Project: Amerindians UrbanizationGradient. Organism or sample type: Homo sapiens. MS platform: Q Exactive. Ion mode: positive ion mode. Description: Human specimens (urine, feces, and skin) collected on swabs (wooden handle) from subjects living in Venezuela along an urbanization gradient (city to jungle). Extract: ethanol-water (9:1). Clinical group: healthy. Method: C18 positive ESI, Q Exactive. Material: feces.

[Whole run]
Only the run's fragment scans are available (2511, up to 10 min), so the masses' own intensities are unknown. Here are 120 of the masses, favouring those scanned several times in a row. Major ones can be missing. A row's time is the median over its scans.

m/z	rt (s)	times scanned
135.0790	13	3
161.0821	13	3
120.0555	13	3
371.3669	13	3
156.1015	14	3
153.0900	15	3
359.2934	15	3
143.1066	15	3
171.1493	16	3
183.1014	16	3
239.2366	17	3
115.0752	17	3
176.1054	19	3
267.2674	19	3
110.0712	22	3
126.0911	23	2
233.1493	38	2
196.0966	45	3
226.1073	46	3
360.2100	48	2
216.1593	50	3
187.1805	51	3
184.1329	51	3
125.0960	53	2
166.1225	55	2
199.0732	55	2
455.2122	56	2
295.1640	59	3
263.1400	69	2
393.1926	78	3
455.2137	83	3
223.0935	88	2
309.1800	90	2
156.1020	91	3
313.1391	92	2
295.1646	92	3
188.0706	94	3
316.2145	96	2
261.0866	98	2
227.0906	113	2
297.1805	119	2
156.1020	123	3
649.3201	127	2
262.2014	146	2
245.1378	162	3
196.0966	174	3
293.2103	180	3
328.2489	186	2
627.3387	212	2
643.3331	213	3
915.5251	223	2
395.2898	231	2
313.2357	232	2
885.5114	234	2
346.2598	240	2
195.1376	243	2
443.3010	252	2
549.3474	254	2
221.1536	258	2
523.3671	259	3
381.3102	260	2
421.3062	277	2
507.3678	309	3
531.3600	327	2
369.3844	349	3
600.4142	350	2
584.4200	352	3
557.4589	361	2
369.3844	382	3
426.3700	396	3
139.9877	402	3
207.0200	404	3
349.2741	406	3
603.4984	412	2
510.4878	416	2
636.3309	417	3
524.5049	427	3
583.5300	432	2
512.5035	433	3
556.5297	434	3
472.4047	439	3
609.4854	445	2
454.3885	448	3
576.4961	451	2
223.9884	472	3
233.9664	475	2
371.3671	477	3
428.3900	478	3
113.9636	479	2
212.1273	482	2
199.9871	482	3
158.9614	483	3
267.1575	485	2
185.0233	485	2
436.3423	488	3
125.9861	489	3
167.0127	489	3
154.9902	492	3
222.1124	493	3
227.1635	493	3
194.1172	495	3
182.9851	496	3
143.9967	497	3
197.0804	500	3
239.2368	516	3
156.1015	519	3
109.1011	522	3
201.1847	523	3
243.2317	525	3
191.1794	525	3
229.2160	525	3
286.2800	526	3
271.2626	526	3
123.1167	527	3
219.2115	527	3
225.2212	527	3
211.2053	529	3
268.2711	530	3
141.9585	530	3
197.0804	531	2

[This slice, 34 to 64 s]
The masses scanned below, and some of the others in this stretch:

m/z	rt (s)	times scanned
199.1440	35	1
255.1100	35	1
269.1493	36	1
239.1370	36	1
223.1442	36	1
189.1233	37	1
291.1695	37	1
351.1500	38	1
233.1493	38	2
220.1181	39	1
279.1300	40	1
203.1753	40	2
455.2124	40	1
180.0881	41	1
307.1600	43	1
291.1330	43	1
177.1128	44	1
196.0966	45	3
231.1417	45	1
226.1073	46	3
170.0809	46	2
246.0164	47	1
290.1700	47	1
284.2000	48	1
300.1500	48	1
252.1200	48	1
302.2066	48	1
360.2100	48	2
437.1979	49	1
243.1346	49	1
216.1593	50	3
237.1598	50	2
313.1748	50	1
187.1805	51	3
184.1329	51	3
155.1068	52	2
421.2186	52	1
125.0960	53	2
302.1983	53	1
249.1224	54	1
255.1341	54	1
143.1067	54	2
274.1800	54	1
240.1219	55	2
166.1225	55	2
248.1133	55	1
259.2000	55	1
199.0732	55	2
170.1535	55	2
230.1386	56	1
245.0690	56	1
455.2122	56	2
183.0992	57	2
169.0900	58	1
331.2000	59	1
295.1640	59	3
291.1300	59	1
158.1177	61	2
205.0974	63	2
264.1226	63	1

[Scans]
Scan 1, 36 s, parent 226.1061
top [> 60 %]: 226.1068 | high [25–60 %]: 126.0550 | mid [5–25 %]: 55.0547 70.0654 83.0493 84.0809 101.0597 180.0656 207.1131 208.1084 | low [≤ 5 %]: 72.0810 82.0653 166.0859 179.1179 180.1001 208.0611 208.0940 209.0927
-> C11H16NO4+; most likely C11H15NO4 as [M+H]+. No structure assigned. A better scan would help confirm this.
Peaks: 226.1068 = C11H16NO4+ (precursor); 180.0656 = C9H10NO3+ (loss of C2H6O); 166.0859 = C9H12NO2+ (loss of C2H4O2); 126.0550 = C6H8NO2+; 101.0597 = C5H9O2+; 84.0809 = C5H10N+; 83.0493 = C5H7O+; 82.0653 = C5H8N+; 72.0810 = C4H10N+; 70.0654 = C4H8N+; 55.0547 = C4H7+

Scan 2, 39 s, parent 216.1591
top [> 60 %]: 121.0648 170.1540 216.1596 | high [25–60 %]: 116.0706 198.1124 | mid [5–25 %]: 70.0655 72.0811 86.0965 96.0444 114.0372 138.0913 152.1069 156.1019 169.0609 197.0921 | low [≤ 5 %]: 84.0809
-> C11H22NO3+; most likely C11H21NO3 as [M+H]+. No structure assigned. Likely class: Carboxylic acids and derivatives.
Ranked candidates for C11H21NO3 [M+H]+: CCC(C)C(NC(C)CC(C)=O)C(=O)O (9%); CC(=O)CC(C)NC(CC(C)C)C(=O)O (3%); not listed (88%)
Peaks: 216.1596 = C11H22NO3+ (precursor); 170.1540 = C10H20NO+ (loss of CH2O2); 156.1019 = C8H14NO2+ (loss of C3H8O); 152.1069 = C9H14NO+; 138.0913 = C8H12NO+; 121.0648 = C8H9O+; 116.0706 = C5H10NO2+; 96.0444 = C5H6NO+; 86.0965 = C5H12N+; 84.0809 = C5H10N+; 72.0811 = C4H10N+; 70.0655 = C4H8N+

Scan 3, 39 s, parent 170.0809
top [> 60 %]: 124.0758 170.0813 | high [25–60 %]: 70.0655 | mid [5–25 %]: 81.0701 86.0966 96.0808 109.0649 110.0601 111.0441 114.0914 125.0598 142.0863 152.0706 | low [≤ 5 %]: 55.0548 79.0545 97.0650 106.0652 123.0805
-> Ion formula C8H12NO3+; adduct and structure open.
Peaks: 170.0813 = C8H12NO3+ (precursor); 152.0706 = C8H10NO2+ (loss of H2O); 142.0863 = C7H12NO2+ (loss of CO); 125.0598 = C7H9O2+ (loss of CH3NO); 124.0758 = C7H10NO+ (loss of CH2O2); 114.0914 = C6H12NO+ (loss of C2O2); 111.0441 = C6H7O2+ (loss of C2H5NO); 110.0601 = C6H8NO+ (loss of C2H4O2); 109.0649 = C7H9O+ (loss of CH3NO2); 106.0652 = C7H8N+ (loss of CH2O2 + H2O); 97.0650 = C6H9O+ (loss of C2H3NO2); 96.0808 = C6H10N+ (loss of C2H2O3); 86.0966 = C5H12N+ (loss of C3O3); 81.0701 = C6H9+ (loss of C2H3NO3); 79.0545 = C6H7+ (loss of C2H5NO3); 70.0655 = C4H8N+; 55.0548 = C4H7+

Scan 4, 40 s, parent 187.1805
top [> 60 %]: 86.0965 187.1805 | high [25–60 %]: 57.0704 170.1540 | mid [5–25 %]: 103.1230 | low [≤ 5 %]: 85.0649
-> C10H23N2O+; most likely C10H22N2O as [M+H]+. No structure assigned.
Ranked candidates for C10H22N2O [M+H]+: C5:0 Cadaverine, CCCCC(=O)NCCCCCN (in silico) (6%); N-(5-aminopentyl)-3-methylbutanamide, CC(C)CC(=O)NCCCCCN (in silico) (5%); not listed (89%)
Peaks: 187.1805 = C10H23N2O+ (precursor); 170.1540 = C10H20NO+ (loss of NH3); 103.1230 = C5H15N2+ (loss of C5H8O); 86.0965 = C5H12N+; 85.0649 = C5H9O+; 57.0704 = C4H9+

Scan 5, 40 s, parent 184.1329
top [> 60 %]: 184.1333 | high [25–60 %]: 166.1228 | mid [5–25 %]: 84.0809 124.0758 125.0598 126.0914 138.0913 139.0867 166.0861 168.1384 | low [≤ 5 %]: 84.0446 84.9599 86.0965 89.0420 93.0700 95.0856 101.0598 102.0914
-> C10H18NO2+; most likely C10H17NO2 as [M+H]+. No structure assigned.
Peaks: 184.1333 = C10H18NO2+ (precursor); 166.1228 = C10H16NO+ (loss of H2O); 138.0913 = C8H12NO+ (loss of C2H6O); 126.0914 = C7H12NO+ (loss of C3H6O); 125.0598 = C7H9O2+ (loss of C3H9N); 124.0758 = C7H10NO+ (loss of C3H8O); 102.0914 = C5H12NO+ (loss of C5H6O); 101.0598 = C5H9O2+ (loss of C5H9N); 95.0856 = C7H11+ (loss of C3H7NO2); 93.0700 = C7H9+ (loss of C3H9NO2); 86.0965 = C5H12N+ (loss of C5H6O2); 84.0809 = C5H10N+; 84.0446 = C4H6NO+

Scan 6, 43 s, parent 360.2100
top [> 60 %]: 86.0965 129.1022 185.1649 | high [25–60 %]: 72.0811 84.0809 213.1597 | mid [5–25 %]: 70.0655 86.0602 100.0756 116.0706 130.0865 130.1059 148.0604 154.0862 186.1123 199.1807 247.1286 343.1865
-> C16H30N3O6+; most likely C16H29N3O6 as [M+H]+. No structure assigned. Likely class: Polypeptides.
Ranked candidates for C16H29N3O6 [M+H]+: Val-Ile-Glu, CCC(C)C(NC(=O)C(N)C(C)C)C(=O)NC(CCC(=O)O)C(=O)O (6%); Leu-Val-Glu, CC(C)CC(N)C(=O)NC(C(=O)NC(CCC(=O)O)C(=O)O)C(C)C (4%); Ile-Val-Glu, CCC(C)C(N)C(=O)NC(C(=O)NC(CCC(=O)O)C(=O)O)C(C)C (4%); not listed (86%)
Peaks: 343.1865 = C16H27N2O6+ (loss of NH3); 247.1286 = C10H19N2O5+; 213.1597 = C11H21N2O2+; 199.1807 = C11H23N2O+; 186.1123 = C9H16NO3+; 185.1649 = C10H21N2O+; 154.0862 = C8H12NO2+; 148.0604 = C5H10NO4+; 130.0865 = C6H12NO2+; 129.1022 = C6H13N2O+; 116.0706 = C5H10NO2+; 100.0756 = C5H10NO+; 86.0965 = C5H12N+; 86.0602 = C4H8NO+; 84.0809 = C5H10N+; 72.0811 = C4H10N+; 70.0655 = C4H8N+

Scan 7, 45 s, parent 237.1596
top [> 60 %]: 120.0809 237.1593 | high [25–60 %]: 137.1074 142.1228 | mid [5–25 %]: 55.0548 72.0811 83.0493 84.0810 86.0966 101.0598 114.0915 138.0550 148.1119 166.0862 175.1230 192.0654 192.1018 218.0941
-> C13H21N2O2+; most likely C13H20N2O2 as [M+H]+. No structure assigned.
Peaks: 237.1593 = C13H21N2O2+ (precursor); 192.1018 = C11H14NO2+ (loss of C2H7N); 175.1230 = C11H15N2+ (loss of C2H6O2); 166.0862 = C9H12NO2+ (loss of C4H9N); 148.1119 = C10H14N+ (loss of C3H7NO2); 142.1228 = C8H16NO+ (loss of C5H5NO); 138.0550 = C7H8NO2+ (loss of C6H13N); 137.1074 = C8H13N2+; 120.0809 = C8H10N+; 114.0915 = C6H12NO+; 101.0598 = C5H9O2+; 86.0966 = C5H12N+; 84.0810 = C5H10N+; 83.0493 = C5H7O+; 72.0811 = C4H10N+; 55.0548 = C4H7+

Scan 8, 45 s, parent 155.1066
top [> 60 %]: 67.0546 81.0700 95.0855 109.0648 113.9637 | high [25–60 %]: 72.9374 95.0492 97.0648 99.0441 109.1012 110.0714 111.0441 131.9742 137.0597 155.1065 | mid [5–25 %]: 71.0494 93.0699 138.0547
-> Ion formula C9H15O2+; adduct and structure open.
Ranked candidates for C9H14O2 [M+H]+: 5-pentyl-3H-furan-2-one, CCCCCC1=CCC(=O)O1 (7%); 8-methyl-1,6-dioxaspiro[4.5]dec-7-ene, CC1=COC2(CCCO2)CC1 (4%); not listed (89%)
Peaks: 155.1065 = C9H15O2+ (precursor); 111.0441 = C6H7O2+ (loss of C3H8); 109.1012 = C8H13+ (loss of CH2O2); 109.0648 = C7H9O+ (loss of C2H6O); 99.0441 = C5H7O2+ (loss of C4H8); 97.0648 = C6H9O+ (loss of C3H6O); 95.0855 = C7H11+ (loss of C2H4O2); 95.0492 = C6H7O+ (loss of C3H8O); 93.0699 = C7H9+ (loss of C2H6O2); 81.0700 = C6H9+ (loss of C3H6O2); 71.0494 = C4H7O+ (loss of C5H8O); 67.0546 = C5H7+ (loss of C4H8O2)

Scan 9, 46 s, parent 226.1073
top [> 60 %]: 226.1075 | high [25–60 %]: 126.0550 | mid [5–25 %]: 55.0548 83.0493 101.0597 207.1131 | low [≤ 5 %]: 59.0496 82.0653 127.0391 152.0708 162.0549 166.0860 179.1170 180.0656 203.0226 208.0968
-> C11H16NO4+; most likely C11H15NO4 as [M+H]+. No structure assigned.
Ranked candidates for C11H15NO4 [M+H]+: 5-(3-hydroxy-2-methyl-4-oxo-1-pyridinyl)pentanoic acid, Cc1c(O)c(=O)ccn1CCCCC(=O)O (17%); Cc1cc(O)cc(=O)n1CCCCC(=O)O (in silico) (6%); not listed (77%)
Peaks: 226.1075 = C11H16NO4+ (precursor); 208.0968 = C11H14NO3+ (loss of H2O); 180.0656 = C9H10NO3+ (loss of C2H6O); 166.0860 = C9H12NO2+ (loss of C2H4O2); 162.0549 = C9H8NO2+; 152.0708 = C8H10NO2+ (loss of C3H6O2); 127.0391 = C6H7O3+ (loss of C5H9NO); 126.0550 = C6H8NO2+; 101.0597 = C5H9O2+; 83.0493 = C5H7O+; 82.0653 = C5H8N+; 59.0496 = C3H7O+; 55.0548 = C4H7+

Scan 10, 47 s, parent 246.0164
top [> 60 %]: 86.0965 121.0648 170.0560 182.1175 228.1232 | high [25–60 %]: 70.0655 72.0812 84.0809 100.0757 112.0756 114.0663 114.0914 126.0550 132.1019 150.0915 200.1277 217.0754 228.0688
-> Low-mass fragments fit 70.0655 C4H8N+. Possible markers: 70.0655 (proline immonium).

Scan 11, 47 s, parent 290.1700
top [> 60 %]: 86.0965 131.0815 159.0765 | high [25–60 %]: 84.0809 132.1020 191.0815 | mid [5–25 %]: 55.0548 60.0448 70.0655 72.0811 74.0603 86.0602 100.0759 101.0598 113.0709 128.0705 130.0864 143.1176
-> C12H24N3O5+; most likely C12H23N3O5 as [M+H]+. No structure assigned.
Peaks: 191.0815 = C10H11N2O2+; 159.0765 = C6H11N2O3+; 143.1176 = C7H15N2O+; 132.1020 = C6H14NO2+; 131.0815 = C5H11N2O2+; 130.0864 = C6H12NO2+; 128.0705 = C6H10NO2+; 113.0709 = C5H9N2O+; 101.0598 = C5H9O2+; 100.0759 = C5H10NO+; 86.0965 = C5H12N+; 86.0602 = C4H8NO+; 84.0809 = C5H10N+; 74.0603 = C3H8NO+; 72.0811 = C4H10N+; 70.0655 = C4H8N+; 60.0448 = C2H6NO+; 55.0548 = C4H7+

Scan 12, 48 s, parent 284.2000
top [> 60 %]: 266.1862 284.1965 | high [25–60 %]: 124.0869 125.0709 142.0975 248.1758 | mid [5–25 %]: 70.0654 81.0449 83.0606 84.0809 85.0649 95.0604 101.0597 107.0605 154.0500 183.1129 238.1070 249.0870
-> Low-mass fragments fit 84.0809 C5H10N+, 83.0606 C4H7N2+, 81.0449 C4H5N2+, 70.0654 C4H8N+.

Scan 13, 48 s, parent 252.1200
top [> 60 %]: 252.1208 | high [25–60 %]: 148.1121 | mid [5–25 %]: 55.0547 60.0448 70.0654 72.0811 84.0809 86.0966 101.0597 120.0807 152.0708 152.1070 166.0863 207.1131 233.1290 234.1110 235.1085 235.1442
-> Ion formula C11H19NNaO4+; adduct and structure open. This ion alone may not settle the call.
Peaks: 252.1208 = C11H19NNaO4+ (precursor); 234.1110 = C11H17NNaO3+ (loss of H2O); 166.0863 = C9H12NO2+; 152.1070 = C9H14NO+; 152.0708 = C8H10NO2+; 148.1121 = C10H14N+; 120.0807 = C8H10N+; 101.0597 = C5H9O2+; 86.0966 = C5H12N+; 84.0809 = C5H10N+; 72.0811 = C4H10N+; 70.0654 = C4H8N+; 60.0448 = C2H6NO+; 55.0547 = C4H7+

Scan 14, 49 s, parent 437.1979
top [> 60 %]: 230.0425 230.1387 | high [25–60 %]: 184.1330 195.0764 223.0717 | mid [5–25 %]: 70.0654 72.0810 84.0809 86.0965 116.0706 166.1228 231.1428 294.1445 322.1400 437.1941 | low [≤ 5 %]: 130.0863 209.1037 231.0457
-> Low-mass fragments fit 116.0706 C5H10NO2+, 86.0965 C5H12N+, 84.0809 C5H10N+, 72.0810 C4H10N+, 70.0654 C4H8N+. Possible markers: 84.0809 (lysine or pipecolate immonium), 70.0654 (proline immonium).

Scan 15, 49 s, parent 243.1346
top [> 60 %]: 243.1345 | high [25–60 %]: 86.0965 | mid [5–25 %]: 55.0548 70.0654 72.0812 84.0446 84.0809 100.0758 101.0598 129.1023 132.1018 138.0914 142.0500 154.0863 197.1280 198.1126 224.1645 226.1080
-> This mass peaks at the same time as that of scan 1, and the two masses fit one molecule, C11H15NO4, as [M+H]+ there and [M+NH4]+ here. The ion is then C11H19N2O4+.
Peaks: 243.1345 = C11H19N2O4+ (precursor); 226.1080 = C11H16NO4+ (loss of NH3); 198.1126 = C10H16NO3+ (loss of CH3NO); 197.1280 = C10H17N2O2+ (loss of CH2O2); 154.0863 = C8H12NO2+ (loss of C3H7NO2); 142.0500 = C6H8NO3+; 138.0914 = C8H12NO+; 132.1018 = C6H14NO2+; 129.1023 = C6H13N2O+; 101.0598 = C5H9O2+; 100.0758 = C5H10NO+; 86.0965 = C5H12N+; 84.0809 = C5H10N+; 84.0446 = C4H6NO+; 72.0812 = C4H10N+; 70.0654 = C4H8N+; 55.0548 = C4H7+

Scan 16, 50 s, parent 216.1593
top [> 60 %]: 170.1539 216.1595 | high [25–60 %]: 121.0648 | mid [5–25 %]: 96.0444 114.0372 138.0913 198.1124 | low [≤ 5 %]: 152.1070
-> C11H22NO3+; most likely C11H21NO3 as [M+H]+. No structure assigned. Likely class: Carboxylic acids and derivatives.
Ranked candidates for C11H21NO3 [M+H]+: CCC(C)C(NC(C)CC(C)=O)C(=O)O (9%); CC(=O)CC(C)NC(CC(C)C)C(=O)O (3%); not listed (88%)
Peaks: 216.1595 = C11H22NO3+ (precursor); 170.1539 = C10H20NO+ (loss of CH2O2); 152.1070 = C9H14NO+; 138.0913 = C8H12NO+; 121.0648 = C8H9O+; 96.0444 = C5H6NO+

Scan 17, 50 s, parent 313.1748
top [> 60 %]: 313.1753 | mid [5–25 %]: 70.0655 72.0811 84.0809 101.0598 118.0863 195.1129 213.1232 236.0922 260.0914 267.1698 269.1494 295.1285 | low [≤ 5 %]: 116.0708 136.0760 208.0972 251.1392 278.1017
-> Mass differences fit CH2O2 to 267.1698. Candidate ion formulas, none certain: C15H25N2O5+, score 0.88. Top candidate: [M+H]+ of C15H24N2O5. Under C15H25N2O5+: assigned ions: 269.1494 C13H21N2O4+, 267.1698 C14H23N2O3+, 251.1392 C13H19N2O3+, 236.0922 C12H14NO4+, 213.1232 C10H17N2O3+, 208.0972 C11H14NO3+, 195.1129 C10H15N2O2+, 136.0760 C8H10NO+, 118.0863 C5H12NO2+, 116.0708 C5H10NO2+, 101.0598 C5H9O2+, 84.0809 C5H10N+, 72.0811 C4H10N+, 70.0655 C4H8N+.

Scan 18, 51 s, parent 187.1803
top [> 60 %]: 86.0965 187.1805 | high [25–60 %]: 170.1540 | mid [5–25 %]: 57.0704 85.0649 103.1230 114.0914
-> C10H23N2O+; most likely C10H22N2O as [M+H]+. No structure assigned.
Ranked candidates for C10H22N2O [M+H]+: C5:0 Cadaverine, CCCCC(=O)NCCCCCN (in silico) (6%); N-(5-aminopentyl)-3-methylbutanamide, CC(C)CC(=O)NCCCCCN (in silico) (5%); not listed (89%)
Peaks: 187.1805 = C10H23N2O+ (precursor); 170.1540 = C10H20NO+ (loss of NH3); 114.0914 = C6H12NO+ (loss of C4H11N); 103.1230 = C5H15N2+ (loss of C5H8O); 86.0965 = C5H12N+; 85.0649 = C5H9O+; 57.0704 = C4H9+

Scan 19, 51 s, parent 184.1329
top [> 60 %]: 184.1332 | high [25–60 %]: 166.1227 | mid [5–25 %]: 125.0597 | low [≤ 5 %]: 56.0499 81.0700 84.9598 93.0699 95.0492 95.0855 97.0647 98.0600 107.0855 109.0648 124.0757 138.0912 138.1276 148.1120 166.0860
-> Ion formula C10H18NO2+; adduct and structure open.
Peaks: 184.1332 = C10H18NO2+ (precursor); 166.1227 = C10H16NO+ (loss of H2O); 148.1120 = C10H14N+ (loss of 2 H2O); 138.1276 = C9H16N+ (loss of CH2O2); 138.0912 = C8H12NO+ (loss of C2H6O); 125.0597 = C7H9O2+ (loss of C3H9N); 124.0757 = C7H10NO+ (loss of C3H8O); 109.0648 = C7H9O+ (loss of C3H9NO); 107.0855 = C8H11+ (loss of C2H7NO2); 98.0600 = C5H8NO+ (loss of C5H10O); 97.0647 = C6H9O+ (loss of C4H9NO); 95.0855 = C7H11+ (loss of C3H7NO2); 95.0492 = C6H7O+ (loss of C4H11NO); 93.0699 = C7H9+ (loss of C3H9NO2); 81.0700 = C6H9+; 56.0499 = C3H6N+

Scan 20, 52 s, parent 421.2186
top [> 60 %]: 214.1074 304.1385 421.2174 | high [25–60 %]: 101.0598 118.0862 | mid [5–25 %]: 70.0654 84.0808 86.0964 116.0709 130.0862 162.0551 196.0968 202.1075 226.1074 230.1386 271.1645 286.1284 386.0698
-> Low-mass fragments fit 118.0862 C5H12NO2+, 116.0709 C5H10NO2+, 86.0964 C5H12N+, 84.0808 C5H10N+, 70.0654 C4H8N+. Possible markers: 84.0808 (lysine or pipecolate immonium), 70.0654 (proline immonium). Candidate ion formulas, none certain: C18H33N2O9+, score 0.09.

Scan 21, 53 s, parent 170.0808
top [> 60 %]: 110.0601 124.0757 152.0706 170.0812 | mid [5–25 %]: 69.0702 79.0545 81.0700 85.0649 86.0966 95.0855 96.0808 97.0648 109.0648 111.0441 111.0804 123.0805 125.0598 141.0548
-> Ion formula C8H12NO3+; adduct and structure open.
Peaks: 170.0812 = C8H12NO3+ (precursor); 152.0706 = C8H10NO2+ (loss of H2O); 141.0548 = C7H9O3+ (loss of CH3N); 125.0598 = C7H9O2+ (loss of CH3NO); 124.0757 = C7H10NO+ (loss of CH2O2); 111.0804 = C7H11O+ (loss of CHNO2); 111.0441 = C6H7O2+ (loss of C2H5NO); 110.0601 = C6H8NO+ (loss of C2H4O2); 109.0648 = C7H9O+ (loss of CH3NO2); 97.0648 = C6H9O+ (loss of C2H3NO2); 96.0808 = C6H10N+ (loss of C2H2O3); 95.0855 = C7H11+ (loss of CHNO3); 86.0966 = C5H12N+ (loss of C3O3); 85.0649 = C5H9O+ (loss of C3H3NO2); 81.0700 = C6H9+ (loss of C2H3NO3); 79.0545 = C6H7+ (loss of C2H5NO3); 69.0702 = C5H9+

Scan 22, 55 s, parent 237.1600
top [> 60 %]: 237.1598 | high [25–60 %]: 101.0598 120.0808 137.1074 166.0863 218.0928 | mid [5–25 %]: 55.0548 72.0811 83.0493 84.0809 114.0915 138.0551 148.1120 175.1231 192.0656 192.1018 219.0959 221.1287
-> Ion formula probably C13H21N2O2+. A better scan would help confirm this.
Peaks: 237.1598 = C13H21N2O2+ (precursor); 221.1287 = C12H17N2O2+ (loss of CH4); 192.1018 = C11H14NO2+ (loss of C2H7N); 175.1231 = C11H15N2+ (loss of C2H6O2); 166.0863 = C9H12NO2+ (loss of C4H9N); 148.1120 = C10H14N+ (loss of C3H7NO2); 138.0551 = C7H8NO2+ (loss of C6H13N); 137.1074 = C8H13N2+; 120.0808 = C8H10N+; 114.0915 = C6H12NO+; 101.0598 = C5H9O2+; 84.0809 = C5H10N+; 83.0493 = C5H7O+; 72.0811 = C4H10N+; 55.0548 = C4H7+

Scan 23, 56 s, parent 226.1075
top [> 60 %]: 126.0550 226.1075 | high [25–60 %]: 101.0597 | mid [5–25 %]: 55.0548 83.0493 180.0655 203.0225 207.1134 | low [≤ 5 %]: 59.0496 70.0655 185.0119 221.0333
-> C11H16NO4+; most likely C11H15NO4 as [M+H]+. No structure assigned.
Ranked candidates for C11H15NO4 [M+H]+: 5-(3-hydroxy-2-methyl-4-oxo-1-pyridinyl)pentanoic acid, Cc1c(O)c(=O)ccn1CCCCC(=O)O (17%); Cc1cc(O)cc(=O)n1CCCCC(=O)O (in silico) (6%); not listed (77%)
Peaks: 226.1075 = C11H16NO4+ (precursor); 180.0655 = C9H10NO3+ (loss of C2H6O); 126.0550 = C6H8NO2+; 101.0597 = C5H9O2+; 83.0493 = C5H7O+; 70.0655 = C4H8N+; 59.0496 = C3H7O+; 55.0548 = C4H7+

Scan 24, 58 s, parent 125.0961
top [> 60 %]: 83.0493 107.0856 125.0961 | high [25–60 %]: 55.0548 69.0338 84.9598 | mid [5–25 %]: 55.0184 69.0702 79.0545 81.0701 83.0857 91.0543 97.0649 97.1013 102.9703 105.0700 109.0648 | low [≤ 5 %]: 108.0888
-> Ion formula C8H13O+; adduct and structure open.
Peaks: 125.0961 = C8H13O+ (precursor); 109.0648 = C7H9O+ (loss of CH4); 107.0856 = C8H11+ (loss of H2O); 97.1013 = C7H13+ (loss of CO); 97.0649 = C6H9O+ (loss of C2H4); 91.0543 = C7H7+; 83.0857 = C6H11+ (loss of C2H2O); 83.0493 = C5H7O+ (loss of C3H6); 81.0701 = C6H9+ (loss of C2H4O); 79.0545 = C6H7+ (loss of C2H6O); 69.0702 = C5H9+ (loss of C3H4O); 69.0338 = C4H5O+ (loss of C4H8); 55.0548 = C4H7+ (loss of C4H6O); 55.0184 = C3H3O+ (loss of C5H10)

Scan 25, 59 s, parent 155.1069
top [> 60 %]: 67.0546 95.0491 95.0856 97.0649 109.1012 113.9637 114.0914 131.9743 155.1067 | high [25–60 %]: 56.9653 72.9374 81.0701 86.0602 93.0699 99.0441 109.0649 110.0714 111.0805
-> Mass differences fit CH2O2 to 109.1012, C2H6O to 109.0649, C4H8 to 99.0441, C2H4O2 to 95.0856. Low-mass fragments fit 109.1012 C8H13+, 95.0856 C7H11+, 93.0699 C7H9+, 86.0602 C4H8NO+, 81.0701 C6H9+, 67.0546 C5H7+.

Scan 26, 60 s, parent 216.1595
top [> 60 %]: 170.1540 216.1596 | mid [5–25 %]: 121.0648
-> C11H22NO3+; most likely C11H21NO3 as [M+H]+. No structure assigned. Likely class: Carboxylic acids and derivatives.
Ranked candidates for C11H21NO3 [M+H]+: CCC(C)C(NC(C)CC(C)=O)C(=O)O (11%); O=C(O)C1(NCCCCCO)CCCC1 (in silico) (7%); not listed (82%)
Peaks: 216.1596 = C11H22NO3+ (precursor); 170.1540 = C10H20NO+ (loss of CH2O2); 121.0648 = C8H9O+

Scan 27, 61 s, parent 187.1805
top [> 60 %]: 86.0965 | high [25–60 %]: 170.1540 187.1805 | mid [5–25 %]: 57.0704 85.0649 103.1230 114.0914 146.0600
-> Ion formula C10H23N2O+; adduct and structure open.
Peaks: 187.1805 = C10H23N2O+ (precursor); 170.1540 = C10H20NO+ (loss of NH3); 114.0914 = C6H12NO+ (loss of C4H11N); 103.1230 = C5H15N2+ (loss of C5H8O); 86.0965 = C5H12N+; 85.0649 = C5H9O+; 57.0704 = C4H9+

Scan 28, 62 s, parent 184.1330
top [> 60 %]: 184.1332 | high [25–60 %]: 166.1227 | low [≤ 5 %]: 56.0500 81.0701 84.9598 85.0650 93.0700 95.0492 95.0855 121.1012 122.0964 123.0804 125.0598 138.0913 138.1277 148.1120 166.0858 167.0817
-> Ion formula C10H18NO2+; adduct and structure open.
Peaks: 184.1332 = C10H18NO2+ (precursor); 166.1227 = C10H16NO+ (loss of H2O); 148.1120 = C10H14N+ (loss of 2 H2O); 138.1277 = C9H16N+ (loss of CH2O2); 138.0913 = C8H12NO+ (loss of C2H6O); 125.0598 = C7H9O2+ (loss of C3H9N); 123.0804 = C8H11O+ (loss of C2H7NO); 122.0964 = C8H12N+ (loss of C2H6O2); 95.0855 = C7H11+ (loss of C3H7NO2); 95.0492 = C6H7O+ (loss of C4H11NO); 93.0700 = C7H9+ (loss of C3H9NO2); 85.0650 = C5H9O+ (loss of C5H9NO); 81.0701 = C6H9+; 56.0500 = C3H6N+

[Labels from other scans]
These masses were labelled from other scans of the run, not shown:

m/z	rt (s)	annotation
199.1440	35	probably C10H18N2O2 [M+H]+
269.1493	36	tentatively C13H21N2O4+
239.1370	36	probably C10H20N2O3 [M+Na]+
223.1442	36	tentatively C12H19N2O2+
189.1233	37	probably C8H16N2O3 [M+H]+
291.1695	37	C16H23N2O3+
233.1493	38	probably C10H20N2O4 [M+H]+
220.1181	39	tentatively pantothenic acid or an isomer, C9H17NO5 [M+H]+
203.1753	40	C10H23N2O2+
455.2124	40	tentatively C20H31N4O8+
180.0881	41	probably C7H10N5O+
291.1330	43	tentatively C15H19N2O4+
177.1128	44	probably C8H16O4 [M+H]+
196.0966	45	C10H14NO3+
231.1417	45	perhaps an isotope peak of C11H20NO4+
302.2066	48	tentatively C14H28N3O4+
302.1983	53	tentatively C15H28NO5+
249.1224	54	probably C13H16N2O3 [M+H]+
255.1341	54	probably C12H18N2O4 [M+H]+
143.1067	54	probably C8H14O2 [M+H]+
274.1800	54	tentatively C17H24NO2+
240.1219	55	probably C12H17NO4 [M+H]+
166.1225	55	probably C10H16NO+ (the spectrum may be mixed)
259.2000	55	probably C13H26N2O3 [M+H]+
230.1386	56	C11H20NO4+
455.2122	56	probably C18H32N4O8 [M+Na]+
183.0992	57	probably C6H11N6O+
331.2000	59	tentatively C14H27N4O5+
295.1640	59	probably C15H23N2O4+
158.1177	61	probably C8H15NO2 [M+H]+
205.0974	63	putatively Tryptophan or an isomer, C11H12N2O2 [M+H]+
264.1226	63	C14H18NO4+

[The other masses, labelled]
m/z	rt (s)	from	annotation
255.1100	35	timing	probably [M+K]+ of the molecule that gives 239.1370 (C10H20N2O3)
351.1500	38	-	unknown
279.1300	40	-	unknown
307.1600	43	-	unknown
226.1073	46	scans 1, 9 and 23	probably C11H15NO4 [M+H]+
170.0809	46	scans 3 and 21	C8H12NO3+
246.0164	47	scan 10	unknown
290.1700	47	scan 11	probably C12H23N3O5 [M+H]+
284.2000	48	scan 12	unknown
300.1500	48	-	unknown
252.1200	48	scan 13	probably C11H19NNaO4+
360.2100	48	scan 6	probably C16H29N3O6 [M+H]+
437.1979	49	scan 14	unknown
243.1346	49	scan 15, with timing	probably [M+NH4]+ of the molecule that gives 226.1073 (C11H15NO4)
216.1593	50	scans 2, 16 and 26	probably C11H21NO3 [M+H]+
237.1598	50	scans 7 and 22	probably C13H20N2O2 [M+H]+
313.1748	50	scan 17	unknown
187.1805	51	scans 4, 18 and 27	probably C10H22N2O [M+H]+
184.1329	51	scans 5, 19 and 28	probably C10H17NO2 [M+H]+
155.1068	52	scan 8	C9H15O2+
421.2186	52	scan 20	unknown
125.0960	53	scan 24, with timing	probably [M+H-H2O]+ of the molecule that gives 143.1067 (C8H14O2)
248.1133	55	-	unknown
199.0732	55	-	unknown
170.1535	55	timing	probably [M+H-NH3]+ of the molecule that gives 187.1805 (C10H22N2O)
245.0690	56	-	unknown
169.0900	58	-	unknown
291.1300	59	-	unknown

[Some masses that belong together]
- At 36 s, 2 masses probably come from one molecule, C10H20N2O3: 239.1370 [M+Na]+ and 255.1100 [M+K]+.
- At 46 s, 2 masses probably come from one molecule, C11H15NO4: 226.1073 [M+H]+ and 243.1346 [M+NH4]+.
- At 51 s, 2 masses probably come from one molecule, C10H22N2O: 187.1805 [M+H]+ and 170.1535 [M+H-NH3]+.
- At 54 s, 2 masses probably come from one molecule, C8H14O2: 143.1067 [M+H]+ and 125.0960 [M+H-H2O]+.